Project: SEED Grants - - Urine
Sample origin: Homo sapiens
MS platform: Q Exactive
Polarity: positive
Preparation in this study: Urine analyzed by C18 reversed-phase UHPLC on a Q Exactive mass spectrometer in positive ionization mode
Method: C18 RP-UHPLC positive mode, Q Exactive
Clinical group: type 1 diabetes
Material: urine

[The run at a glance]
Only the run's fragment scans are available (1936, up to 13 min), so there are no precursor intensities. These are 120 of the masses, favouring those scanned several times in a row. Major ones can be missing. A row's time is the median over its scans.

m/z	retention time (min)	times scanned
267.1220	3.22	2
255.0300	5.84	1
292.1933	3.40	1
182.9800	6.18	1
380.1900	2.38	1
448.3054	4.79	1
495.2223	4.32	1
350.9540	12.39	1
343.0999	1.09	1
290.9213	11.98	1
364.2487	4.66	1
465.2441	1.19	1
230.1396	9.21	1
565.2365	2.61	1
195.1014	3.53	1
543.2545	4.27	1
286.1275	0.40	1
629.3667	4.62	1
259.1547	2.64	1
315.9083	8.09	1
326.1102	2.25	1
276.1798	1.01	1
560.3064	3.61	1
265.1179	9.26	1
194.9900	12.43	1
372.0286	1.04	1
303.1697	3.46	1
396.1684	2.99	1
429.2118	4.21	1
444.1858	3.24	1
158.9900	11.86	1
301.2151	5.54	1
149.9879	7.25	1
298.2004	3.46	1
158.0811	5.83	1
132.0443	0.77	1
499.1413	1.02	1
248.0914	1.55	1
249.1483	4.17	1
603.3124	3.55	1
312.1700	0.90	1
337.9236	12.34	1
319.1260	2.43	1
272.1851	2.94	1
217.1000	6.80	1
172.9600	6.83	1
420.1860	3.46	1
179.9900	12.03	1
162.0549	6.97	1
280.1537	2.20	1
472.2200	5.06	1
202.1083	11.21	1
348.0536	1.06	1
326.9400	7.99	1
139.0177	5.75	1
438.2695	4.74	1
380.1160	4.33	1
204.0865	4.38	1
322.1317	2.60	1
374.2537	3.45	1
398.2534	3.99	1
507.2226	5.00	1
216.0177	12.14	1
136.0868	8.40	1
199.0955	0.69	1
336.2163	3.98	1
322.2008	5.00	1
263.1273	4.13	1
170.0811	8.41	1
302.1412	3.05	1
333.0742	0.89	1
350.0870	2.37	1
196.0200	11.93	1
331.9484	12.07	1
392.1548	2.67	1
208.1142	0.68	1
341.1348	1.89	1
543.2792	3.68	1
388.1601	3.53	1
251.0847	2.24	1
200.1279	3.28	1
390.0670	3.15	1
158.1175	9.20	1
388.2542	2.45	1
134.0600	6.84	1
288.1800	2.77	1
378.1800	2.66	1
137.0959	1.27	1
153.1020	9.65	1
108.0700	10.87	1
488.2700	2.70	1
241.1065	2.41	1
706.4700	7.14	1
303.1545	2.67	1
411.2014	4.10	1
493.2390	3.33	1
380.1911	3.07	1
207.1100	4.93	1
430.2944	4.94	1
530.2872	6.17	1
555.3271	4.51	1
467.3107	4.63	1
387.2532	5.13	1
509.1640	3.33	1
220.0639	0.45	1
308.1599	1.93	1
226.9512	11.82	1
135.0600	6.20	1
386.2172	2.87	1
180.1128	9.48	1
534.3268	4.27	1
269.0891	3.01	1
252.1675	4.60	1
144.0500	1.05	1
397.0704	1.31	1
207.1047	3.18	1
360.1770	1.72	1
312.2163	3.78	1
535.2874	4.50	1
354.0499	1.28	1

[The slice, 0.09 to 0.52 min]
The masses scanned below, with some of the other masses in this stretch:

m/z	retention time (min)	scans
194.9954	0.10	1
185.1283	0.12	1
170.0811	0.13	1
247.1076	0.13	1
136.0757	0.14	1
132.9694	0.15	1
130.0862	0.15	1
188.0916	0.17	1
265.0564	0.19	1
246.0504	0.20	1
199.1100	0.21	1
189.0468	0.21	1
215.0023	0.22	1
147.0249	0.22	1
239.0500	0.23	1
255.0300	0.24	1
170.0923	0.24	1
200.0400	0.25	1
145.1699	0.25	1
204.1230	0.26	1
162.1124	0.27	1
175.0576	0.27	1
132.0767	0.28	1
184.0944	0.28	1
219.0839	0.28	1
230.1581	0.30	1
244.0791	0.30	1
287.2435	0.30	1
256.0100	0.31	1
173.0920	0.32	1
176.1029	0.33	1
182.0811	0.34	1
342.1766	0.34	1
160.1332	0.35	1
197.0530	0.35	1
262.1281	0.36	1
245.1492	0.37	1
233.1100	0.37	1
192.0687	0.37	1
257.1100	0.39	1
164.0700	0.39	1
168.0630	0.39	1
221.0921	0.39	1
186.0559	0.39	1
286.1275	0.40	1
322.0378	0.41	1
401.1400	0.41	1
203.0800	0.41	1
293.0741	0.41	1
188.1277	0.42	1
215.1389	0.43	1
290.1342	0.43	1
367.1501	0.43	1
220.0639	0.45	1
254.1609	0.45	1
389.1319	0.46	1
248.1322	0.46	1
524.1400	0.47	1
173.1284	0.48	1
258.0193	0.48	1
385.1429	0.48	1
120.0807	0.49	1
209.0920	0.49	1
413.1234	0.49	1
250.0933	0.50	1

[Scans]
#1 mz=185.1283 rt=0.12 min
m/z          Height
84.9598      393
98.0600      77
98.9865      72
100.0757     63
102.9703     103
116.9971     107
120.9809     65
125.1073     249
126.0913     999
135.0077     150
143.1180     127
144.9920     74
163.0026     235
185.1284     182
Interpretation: Ion C9H17N2O2+, likely [M+H]+ of C9H16N2O2; structure open. Confidence 0.76.
Chance of each structure for C9H16N2O2 [M+H]+:
N-[3-(2-oxopyrrolidin-1-yl)propyl]acetamide, CC(=O)NCCCN1CCCC1=O 0.46
none of these 0.54
Peaks:
98.0600 C5H8NO+ loss of C4H9NO
100.0757 C5H10NO+ loss of C4H7NO
125.1073 C7H13N2+ loss of C2H4O2
126.0913 C7H12NO+ loss of C2H5NO
143.1180 C7H15N2O+ loss of C2H2O
185.1284 C9H17N2O2+ (precursor)

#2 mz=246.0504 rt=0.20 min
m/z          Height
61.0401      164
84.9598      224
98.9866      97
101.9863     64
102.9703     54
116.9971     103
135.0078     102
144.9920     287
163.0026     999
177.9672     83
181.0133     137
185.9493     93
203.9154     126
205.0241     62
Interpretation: Ranked ion formulas (unconfirmed): C11H8N3O4+, score 0.09. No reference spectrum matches.

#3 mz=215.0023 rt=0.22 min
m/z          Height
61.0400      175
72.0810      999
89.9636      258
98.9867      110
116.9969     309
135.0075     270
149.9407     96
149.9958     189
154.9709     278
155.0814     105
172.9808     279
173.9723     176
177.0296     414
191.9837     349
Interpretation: No formula scored well. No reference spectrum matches.

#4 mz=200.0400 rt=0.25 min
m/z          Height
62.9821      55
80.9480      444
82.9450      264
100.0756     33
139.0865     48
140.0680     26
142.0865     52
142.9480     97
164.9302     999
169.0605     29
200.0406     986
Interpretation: Reads as inorganic or metal-containing ion. Confidence 0.65.

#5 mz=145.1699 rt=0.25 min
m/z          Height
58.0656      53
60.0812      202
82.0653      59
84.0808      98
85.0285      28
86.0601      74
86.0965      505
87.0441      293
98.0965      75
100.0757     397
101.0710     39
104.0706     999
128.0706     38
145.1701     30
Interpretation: Ion C8H21N2+, likely [M+H]+ of C8H20N2; structure open.

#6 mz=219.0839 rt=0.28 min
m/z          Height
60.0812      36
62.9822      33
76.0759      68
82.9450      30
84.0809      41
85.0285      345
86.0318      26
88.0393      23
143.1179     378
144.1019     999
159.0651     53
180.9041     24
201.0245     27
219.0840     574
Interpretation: Low-mass fragments fit 76.0759 C3H10NO+. No formula scored well. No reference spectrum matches.

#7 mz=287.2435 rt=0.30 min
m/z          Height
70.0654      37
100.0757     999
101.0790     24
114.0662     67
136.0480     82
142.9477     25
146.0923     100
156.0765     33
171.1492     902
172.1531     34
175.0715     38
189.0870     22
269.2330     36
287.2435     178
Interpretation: [M+H]+ of C14H30N4O2, probably N1,N12-Diacetylspermine, CC(=O)NCCCNCCCCNCCCNC(C)=O. Confidence 0.71.
Chance of each structure for C14H30N4O2 [M+H]+:
N1,N12-Diacetylspermine, CC(=O)NCCCNCCCCNCCCNC(C)=O 0.71
none of these 0.29
Peaks:
100.0757 C5H10NO+ (*CCCNC(C)=O)
114.0662 C4H8N3O+
146.0923 C5H12N3O2+
171.1492 C9H19N2O+ (*CCCCNCCCNC(C)=O)
287.2435 C14H31N4O2+ (precursor)

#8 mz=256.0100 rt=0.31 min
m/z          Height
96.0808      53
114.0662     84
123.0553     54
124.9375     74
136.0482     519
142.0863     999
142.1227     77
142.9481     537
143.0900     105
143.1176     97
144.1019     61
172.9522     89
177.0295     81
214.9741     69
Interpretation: Low-mass fragments fit 123.0553 C6H7N2O+. No formula scored well. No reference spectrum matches.

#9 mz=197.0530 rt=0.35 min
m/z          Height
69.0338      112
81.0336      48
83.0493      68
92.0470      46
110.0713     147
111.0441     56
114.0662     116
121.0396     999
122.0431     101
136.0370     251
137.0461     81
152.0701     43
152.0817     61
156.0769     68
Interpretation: Best ion formula, uncertain: C6H10N2NaO4+. Another ion of the same compound would help confirm this. Confidence 0.86.
Peaks:
69.0338 C4H5O+
81.0336 C5H5O+
83.0493 C5H7O+
92.0470 C4H7NNa+
111.0441 C6H7O2+ loss of H3N2NaO2
121.0396 C6H5N2O+
136.0370 C5H7NNaO2+ loss of CH3NO2

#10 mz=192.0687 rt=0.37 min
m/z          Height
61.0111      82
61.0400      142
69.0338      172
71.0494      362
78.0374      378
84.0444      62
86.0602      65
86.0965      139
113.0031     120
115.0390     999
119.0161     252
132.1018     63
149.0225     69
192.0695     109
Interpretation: Ion C7H14NO3S+, likely [M+H]+ of C7H13NO3S; structure open. Confidence 0.92.
Peaks:
61.0111 C2H5S+
69.0338 C4H5O+
71.0494 C4H7O+
78.0374 C2H8NS+
84.0444 C4H6NO+
86.0602 C4H8NO+
86.0965 C5H12N+
115.0390 C5H7O3+ loss of C2H7NS
119.0161 C4H7O2S+ loss of C3H7NO
132.1018 C6H14NO2+ loss of COS
192.0695 C7H14NO3S+ (precursor)

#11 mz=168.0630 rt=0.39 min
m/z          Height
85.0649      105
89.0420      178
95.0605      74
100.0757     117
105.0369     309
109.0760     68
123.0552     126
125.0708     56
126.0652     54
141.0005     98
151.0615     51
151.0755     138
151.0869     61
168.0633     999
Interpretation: The ion is C6H11NNaO3+. Another ion of the same compound would help confirm this.

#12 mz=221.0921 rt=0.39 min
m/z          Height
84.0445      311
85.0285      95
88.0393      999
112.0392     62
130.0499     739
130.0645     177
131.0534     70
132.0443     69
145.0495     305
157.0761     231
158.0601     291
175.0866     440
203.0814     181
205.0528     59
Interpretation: Ion C11H13N2O3+, likely [M+H]+ of C11H12N2O3; structure open. Confidence 0.94.
Chance of each structure for C11H12N2O3 [M+H]+:
Oxindolylalanine, NC(CC1C(=O)Nc2ccccc21)C(=O)O 0.33
O=C(O)C1CC2(O)c3ccccc3NC2N1 0.12
O=CC1CC2(O)c3ccccc3NC2(O)N1 0.05
none of these 0.50
Peaks:
84.0445 C4H6NO+
85.0285 C4H5O2+
88.0393 C3H6NO2+
112.0392 C5H6NO2+
130.0499 C5H8NO3+ loss of C6H5N
130.0645 C9H8N+ loss of C2H5NO3
132.0443 C8H6NO+ loss of C3H7NO2
157.0761 C10H9N2+ loss of CH2O2 + H2O
158.0601 C10H8NO+ loss of CH5NO2
175.0866 C10H11N2O+ loss of CH2O2
203.0814 C11H11N2O2+ loss of H2O

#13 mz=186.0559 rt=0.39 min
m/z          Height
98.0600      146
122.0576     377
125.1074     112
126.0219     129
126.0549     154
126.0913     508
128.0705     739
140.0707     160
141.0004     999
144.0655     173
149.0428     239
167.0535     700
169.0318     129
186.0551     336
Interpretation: The ion is C6H13NNaO2S+. Another ion of the same compound would help confirm this. Much of the strong signal is not assigned to this ion.

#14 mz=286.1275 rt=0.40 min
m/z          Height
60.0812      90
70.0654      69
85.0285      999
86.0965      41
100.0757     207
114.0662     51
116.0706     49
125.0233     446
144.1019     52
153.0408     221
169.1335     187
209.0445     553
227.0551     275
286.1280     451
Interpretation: Ion C13H20NO6+, likely [M+H]+ of C13H19NO6; structure open. Confidence 0.85.
Chance of each structure for C13H19NO6 [M+H]+:
5-hydroxymethyl-2-furoylcarnitine, C[N+](C)(C)CC(CC(=O)[O-])OC(=O)c1ccc(CO)o1 0.51
C=C(C(=C)C(=O)OC(CC(=O)[O-])C[N+](C)(C)C)C(=O)O 0.06
none of these 0.43
Peaks:
60.0812 C3H10N+
70.0654 C4H8N+
85.0285 C4H5O2+
86.0965 C5H12N+
100.0757 C5H10NO+
116.0706 C5H10NO2+
125.0233 C6H5O3+
144.1019 C7H14NO2+
209.0445 C10H9O5+
227.0551 C10H11O6+ loss of C3H9N
286.1280 C13H20NO6+ (precursor)

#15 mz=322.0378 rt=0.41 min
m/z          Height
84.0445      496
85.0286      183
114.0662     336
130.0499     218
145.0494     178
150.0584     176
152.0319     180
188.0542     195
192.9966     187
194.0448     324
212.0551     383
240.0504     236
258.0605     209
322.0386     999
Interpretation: Losses from the precursor: C5H7NO3 to 192.9966. Low-mass fragments fit 114.0662 C4H8N3O+, 85.0286 C4H5O2+, 84.0445 C4H6NO+. Often a marker: 84.0445 (glutamate or glutamine fragment); isomers are possible. No formula scored well. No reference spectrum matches.

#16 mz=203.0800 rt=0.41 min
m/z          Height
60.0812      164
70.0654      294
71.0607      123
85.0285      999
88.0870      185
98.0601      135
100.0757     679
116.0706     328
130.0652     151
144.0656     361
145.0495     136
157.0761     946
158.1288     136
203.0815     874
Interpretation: The ion is C11H11N2O2+. Confidence 0.99.
Peaks:
71.0607 C3H7N2+
85.0285 C4H5O2+
98.0601 C5H8NO+
130.0652 C9H8N+ loss of C2H3NO2
157.0761 C10H9N2+ loss of CH2O2
203.0815 C11H11N2O2+ (precursor)

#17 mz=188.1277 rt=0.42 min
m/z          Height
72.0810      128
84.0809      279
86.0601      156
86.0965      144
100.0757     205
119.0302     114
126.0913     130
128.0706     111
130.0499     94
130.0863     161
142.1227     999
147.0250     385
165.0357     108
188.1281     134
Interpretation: Ion C9H18NO3+, likely [M+H]+ of C9H17NO3; structure open. Confidence 0.97.
Peaks:
72.0810 C4H10N+
84.0809 C5H10N+
86.0601 C4H8NO+
86.0965 C5H12N+
100.0757 C5H10NO+ loss of C4H8O2
126.0913 C7H12NO+ loss of C2H6O2
128.0706 C6H10NO2+ loss of C3H8O
130.0499 C5H8NO3+ loss of C4H10
130.0863 C6H12NO2+ loss of C3H6O
142.1227 C8H16NO+ loss of CH2O2
188.1281 C9H18NO3+ (precursor)

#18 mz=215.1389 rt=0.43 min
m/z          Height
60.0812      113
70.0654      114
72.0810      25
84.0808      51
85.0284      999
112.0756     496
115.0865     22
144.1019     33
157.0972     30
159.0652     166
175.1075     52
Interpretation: Best ion formula, uncertain: C10H19N2O3+. Confidence 0.63.
Peaks:
60.0812 C3H10N+
70.0654 C4H8N+
84.0808 C5H10N+
85.0284 C4H5O2+
112.0756 C6H10NO+
175.1075 C7H15N2O3+ loss of C3H4

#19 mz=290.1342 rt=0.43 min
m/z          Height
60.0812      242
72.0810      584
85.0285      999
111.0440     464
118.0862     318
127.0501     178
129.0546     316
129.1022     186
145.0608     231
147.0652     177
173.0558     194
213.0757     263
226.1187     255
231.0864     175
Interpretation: Ion C11H20N3O6+, likely [M+H]+ of C11H19N3O6; structure open. Confidence 1.00.
Chance of each structure for C11H19N3O6 [M+H]+:
Asp-Gly-Val, CC(C)C(NC(=O)CNC(=O)C(N)CC(=O)O)C(=O)O 0.08
CC(C)C(NC(=O)CNC(=O)CC(N)C(=O)O)C(=O)O (in silico) 0.03
none of these 0.89
Peaks:
60.0812 C3H10N+
72.0810 C4H10N+
85.0285 C4H5O2+
111.0440 C6H7O2+
118.0862 C5H12NO2+
127.0501 C5H7N2O2+
129.0546 C6H9O3+
129.1022 C6H13N2O+
145.0608 C5H9N2O3+
147.0652 C6H11O4+
173.0558 C6H9N2O4+
213.0757 C10H13O5+ loss of CH7N3O
226.1187 C10H16N3O3+ loss of CH2O2 + H2O
231.0864 C10H15O6+ loss of CH5N3

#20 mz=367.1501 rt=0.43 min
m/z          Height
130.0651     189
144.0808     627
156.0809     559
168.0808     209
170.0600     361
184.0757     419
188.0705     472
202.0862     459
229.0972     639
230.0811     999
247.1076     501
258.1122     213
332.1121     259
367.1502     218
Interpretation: Best formula C17H22N2O7 as [M+H]+; not identified further.
Peaks:
130.0651 C9H8N+
144.0808 C10H10N+
156.0809 C11H10N+
168.0808 C12H10N+
170.0600 C11H8NO+
184.0757 C12H10NO+
188.0705 C11H10NO2+
202.0862 C12H12NO2+
229.0972 C13H13N2O2+
230.0811 C13H12NO3+
247.1076 C13H15N2O3+
258.1122 C15H16NO3+
332.1121 C17H18NO6+ loss of H2O + NH3
367.1502 C17H23N2O7+ (precursor)

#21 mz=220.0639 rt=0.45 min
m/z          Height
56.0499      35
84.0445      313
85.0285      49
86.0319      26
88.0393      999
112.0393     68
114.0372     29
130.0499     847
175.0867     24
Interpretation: Ion C8H14NO4S+, likely [M+H]+ of C8H13NO4S; structure open. Confidence 0.97. Likely class: Carboxylic acids and derivatives.
Chance of each structure for C8H13NO4S [M+H]+:
N-acetylalliin, C=CCS(=O)CC(NC(C)=O)C(=O)O 0.13
none of these 0.87
Peaks:
84.0445 C4H6NO+
85.0285 C4H5O2+
88.0393 C3H6NO2+
112.0393 C5H6NO2+
130.0499 C5H8NO3+ loss of C3H6OS

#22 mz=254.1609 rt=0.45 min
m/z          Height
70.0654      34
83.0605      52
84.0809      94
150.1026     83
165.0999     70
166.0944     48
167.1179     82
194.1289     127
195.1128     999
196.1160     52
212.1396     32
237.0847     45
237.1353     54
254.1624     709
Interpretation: The ion is C11H20N5O2+. Confidence 1.00. Likely class: Carboxylic acids and derivatives.
Peaks:
83.0605 C4H7N2+
84.0809 C5H10N+
150.1026 C8H12N3+
167.1179 C9H15N2O+ loss of C2H5N3O
194.1289 C10H16N3O+ loss of CH4N2O
195.1128 C10H15N2O2+ loss of CH5N3
237.1353 C11H17N4O2+ loss of NH3
254.1624 C11H20N5O2+ (precursor)

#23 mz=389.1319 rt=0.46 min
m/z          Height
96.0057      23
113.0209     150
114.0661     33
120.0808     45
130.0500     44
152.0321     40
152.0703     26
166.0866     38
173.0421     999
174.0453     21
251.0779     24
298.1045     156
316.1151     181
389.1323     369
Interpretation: Elutes with scan 20, and together they fit one molecule, C17H22N2O7, as [M+H]+ there and [M+Na]+ here. So this ion is probably C17H22N2NaO7+.
Chance of each structure for C17H22N2O7 [M+Na]+:
O=C(O)C1Cc2c([nH]c3ccccc23)C(C(O)C(O)C(O)C(O)CO)N1 0.49
Tryptophan 2-C-mannoside, NC(Cc1c(C2OC(CO)C(O)C(O)C2O)[nH]c2ccccc12)C(=O)O 0.15
CCC(O)C(O)(O)C(O)(O)C1NC(C(=O)O)Cc2c1[nH]c1ccccc21 0.04
none of these 0.32
Peaks:
113.0209 C3H6NaO3+
120.0808 C8H10N+
130.0500 C5H8NO3+
173.0421 C5H10NaO5+
298.1045 C15H17NNaO4+ loss of C2H5NO3
316.1151 C15H19NNaO5+ loss of C2H3NO2
389.1323 C17H22N2NaO7+ (precursor)

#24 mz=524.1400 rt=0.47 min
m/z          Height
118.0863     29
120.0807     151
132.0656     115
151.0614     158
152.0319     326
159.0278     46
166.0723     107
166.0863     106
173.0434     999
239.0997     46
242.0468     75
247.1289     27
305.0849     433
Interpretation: Low-mass fragments fit 166.0723 C6H8N5O+, 151.0614 C6H7N4O+, 132.0656 C5H10NO3+, 120.0807 C8H10N+. Often a marker: 120.0807 (phenylalanine immonium); isomers are possible. No formula scored well. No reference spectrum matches.

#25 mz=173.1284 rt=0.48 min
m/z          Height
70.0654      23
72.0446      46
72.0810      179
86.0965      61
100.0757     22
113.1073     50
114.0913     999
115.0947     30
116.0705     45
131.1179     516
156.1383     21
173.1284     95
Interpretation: N-(4-acetamidobutyl)acetamide, C8H16N2O2, [M+H]+, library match (level 2). SMILES CC(=O)NCCCCNC(C)=O Regioisomers cannot be ruled out by MS2.
Peaks:
70.0654 C4H8N+
72.0446 C3H6NO+
72.0810 C4H10N+
86.0965 C5H12N+ loss of C3H5NO2
113.1073 C6H13N2+ loss of C2H4O2
114.0913 C6H12NO+ (*CCCCNC(C)=O)
116.0705 C5H10NO2+ loss of C3H7N
131.1179 C6H15N2O+ loss of C2H2O
173.1284 C8H17N2O2+ (precursor)

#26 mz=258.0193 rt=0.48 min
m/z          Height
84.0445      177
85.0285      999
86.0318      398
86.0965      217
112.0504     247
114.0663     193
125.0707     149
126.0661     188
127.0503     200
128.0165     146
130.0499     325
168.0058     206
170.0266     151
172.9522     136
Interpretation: Comes out with scan 21, and together they fit one molecule, C8H13NO4S, as [M+H]+ there and [M+K]+ here. That would make the ion C8H13KNO4S+.
Peaks:
84.0445 C4H6NO+
85.0285 C4H5O2+
86.0965 C5H12N+
128.0165 C5H6NOS+
130.0499 C5H8NO3+
168.0058 C5H7KNO3+ loss of C3H6OS
170.0266 C7H8NO2S+

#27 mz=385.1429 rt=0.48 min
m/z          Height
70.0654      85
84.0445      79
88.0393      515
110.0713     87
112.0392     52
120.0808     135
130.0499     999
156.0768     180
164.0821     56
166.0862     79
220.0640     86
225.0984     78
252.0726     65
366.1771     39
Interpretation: Best ion formula, uncertain: C17H25N2O6S+. Confidence 0.54.
Chance of each structure for C17H24N2O6S [M+H]+:
CC(=O)NC(CSCC(O)CO)C(=O)NC(Cc1ccccc1)C(=O)O (in silico) 0.10
none of these 0.90
Peaks:
70.0654 C4H8N+
84.0445 C4H6NO+
88.0393 C3H6NO2+
112.0392 C5H6NO2+
120.0808 C8H10N+
130.0499 C5H8NO3+
166.0862 C9H12NO2+
220.0640 C8H14NO4S+

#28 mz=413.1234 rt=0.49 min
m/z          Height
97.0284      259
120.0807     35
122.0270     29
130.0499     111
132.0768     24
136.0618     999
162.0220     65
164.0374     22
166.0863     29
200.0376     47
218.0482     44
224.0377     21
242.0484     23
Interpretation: Ion C15H21N6O6S+, likely [M+H]+ of C15H20N6O6S; structure open. Confidence 0.99. Likely class: 5'-deoxyribonucleosides.
Chance of each structure for C15H20N6O6S [M+H]+:
CC(=O)NC(CSCC1OC(n2cnc3c(N)ncnc32)C(O)C1O)C(=O)O (in silico) 0.22
none of these 0.78
Peaks:
97.0284 C5H5O2+
130.0499 C5H8NO3+
136.0618 C5H6N5+
162.0220 C5H8NO3S+
200.0376 C8H10NO3S+
218.0482 C8H12NO4S+

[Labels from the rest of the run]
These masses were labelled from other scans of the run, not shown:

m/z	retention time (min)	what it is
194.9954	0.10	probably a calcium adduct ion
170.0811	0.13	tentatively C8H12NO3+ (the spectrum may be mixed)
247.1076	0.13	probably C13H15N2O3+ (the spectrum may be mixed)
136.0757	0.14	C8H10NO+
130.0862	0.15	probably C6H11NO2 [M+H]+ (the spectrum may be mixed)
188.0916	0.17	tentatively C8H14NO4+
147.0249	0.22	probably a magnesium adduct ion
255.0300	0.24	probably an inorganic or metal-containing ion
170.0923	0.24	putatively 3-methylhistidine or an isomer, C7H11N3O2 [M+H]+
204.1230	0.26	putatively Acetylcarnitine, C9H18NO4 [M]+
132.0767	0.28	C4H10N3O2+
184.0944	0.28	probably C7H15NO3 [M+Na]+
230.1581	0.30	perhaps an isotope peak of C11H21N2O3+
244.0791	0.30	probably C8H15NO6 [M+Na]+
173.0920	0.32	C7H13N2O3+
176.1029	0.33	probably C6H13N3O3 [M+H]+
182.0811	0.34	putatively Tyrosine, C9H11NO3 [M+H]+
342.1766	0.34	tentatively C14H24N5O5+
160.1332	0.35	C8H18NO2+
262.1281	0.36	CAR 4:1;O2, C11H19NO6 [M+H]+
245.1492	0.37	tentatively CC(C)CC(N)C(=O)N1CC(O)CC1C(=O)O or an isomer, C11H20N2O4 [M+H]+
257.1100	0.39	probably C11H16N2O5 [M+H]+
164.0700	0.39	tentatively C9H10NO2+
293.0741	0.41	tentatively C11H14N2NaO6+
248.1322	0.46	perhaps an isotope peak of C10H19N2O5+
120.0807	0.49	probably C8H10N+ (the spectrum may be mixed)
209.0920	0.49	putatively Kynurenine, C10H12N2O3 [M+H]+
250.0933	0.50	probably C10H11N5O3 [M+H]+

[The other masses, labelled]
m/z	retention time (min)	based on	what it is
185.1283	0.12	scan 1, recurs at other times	probably C9H16N2O2 [M+H]+ (perhaps background, or a peak's tail)
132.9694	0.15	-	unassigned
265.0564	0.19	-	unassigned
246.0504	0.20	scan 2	unassigned
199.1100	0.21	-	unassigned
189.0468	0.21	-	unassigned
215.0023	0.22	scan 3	unassigned
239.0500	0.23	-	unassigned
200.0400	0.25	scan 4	probably an inorganic or metal-containing ion
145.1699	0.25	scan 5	probably C8H20N2 [M+H]+
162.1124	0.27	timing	probably [M+H]+ of the molecule that gives 184.0944 (C7H15NO3)
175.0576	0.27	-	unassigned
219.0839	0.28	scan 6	unassigned
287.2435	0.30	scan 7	likely N1,N12-Diacetylspermine, C14H30N4O2 [M+H]+
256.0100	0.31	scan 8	unassigned
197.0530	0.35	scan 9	tentatively C6H10N2NaO4+
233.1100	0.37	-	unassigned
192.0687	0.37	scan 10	probably C7H13NO3S [M+H]+
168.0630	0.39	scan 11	probably C6H11NNaO3+
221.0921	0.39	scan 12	probably C11H12N2O3 [M+H]+
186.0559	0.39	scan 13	probably C6H13NNaO2S+ (the spectrum may be mixed)
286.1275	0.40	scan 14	probably C13H19NO6 [M+H]+
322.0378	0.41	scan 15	unassigned
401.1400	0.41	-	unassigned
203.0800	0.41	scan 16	C11H11N2O2+
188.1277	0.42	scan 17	probably C9H17NO3 [M+H]+
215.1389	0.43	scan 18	tentatively C10H19N2O3+
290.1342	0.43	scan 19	probably C11H19N3O6 [M+H]+
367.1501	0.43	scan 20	probably C17H22N2O7 [M+H]+
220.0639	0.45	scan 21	probably C8H13NO4S [M+H]+
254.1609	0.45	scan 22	C11H20N5O2+
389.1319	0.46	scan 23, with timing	probably [M+Na]+ of the molecule that gives 367.1501 (C17H22N2O7)
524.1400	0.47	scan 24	unassigned
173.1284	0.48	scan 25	putatively N-(4-acetamidobutyl)acetamide, C8H16N2O2 [M+H]+
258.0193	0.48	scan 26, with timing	probably [M+K]+ of the molecule that gives 220.0639 (C8H13NO4S)
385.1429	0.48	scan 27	tentatively C17H25N2O6S+
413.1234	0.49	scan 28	probably C15H20N6O6S [M+H]+

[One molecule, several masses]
- At 0.28 min, 2 masses probably come from one molecule, C7H15NO3: 184.0944 [M+Na]+ and 162.1124 [M+H]+.
- At 0.43 min, 2 masses probably come from one molecule, C17H22N2O7: 367.1501 [M+H]+ and 389.1319 [M+Na]+.
- At 0.45 min, 2 masses probably come from one molecule, C8H13NO4S: 220.0639 [M+H]+ and 258.0193 [M+K]+.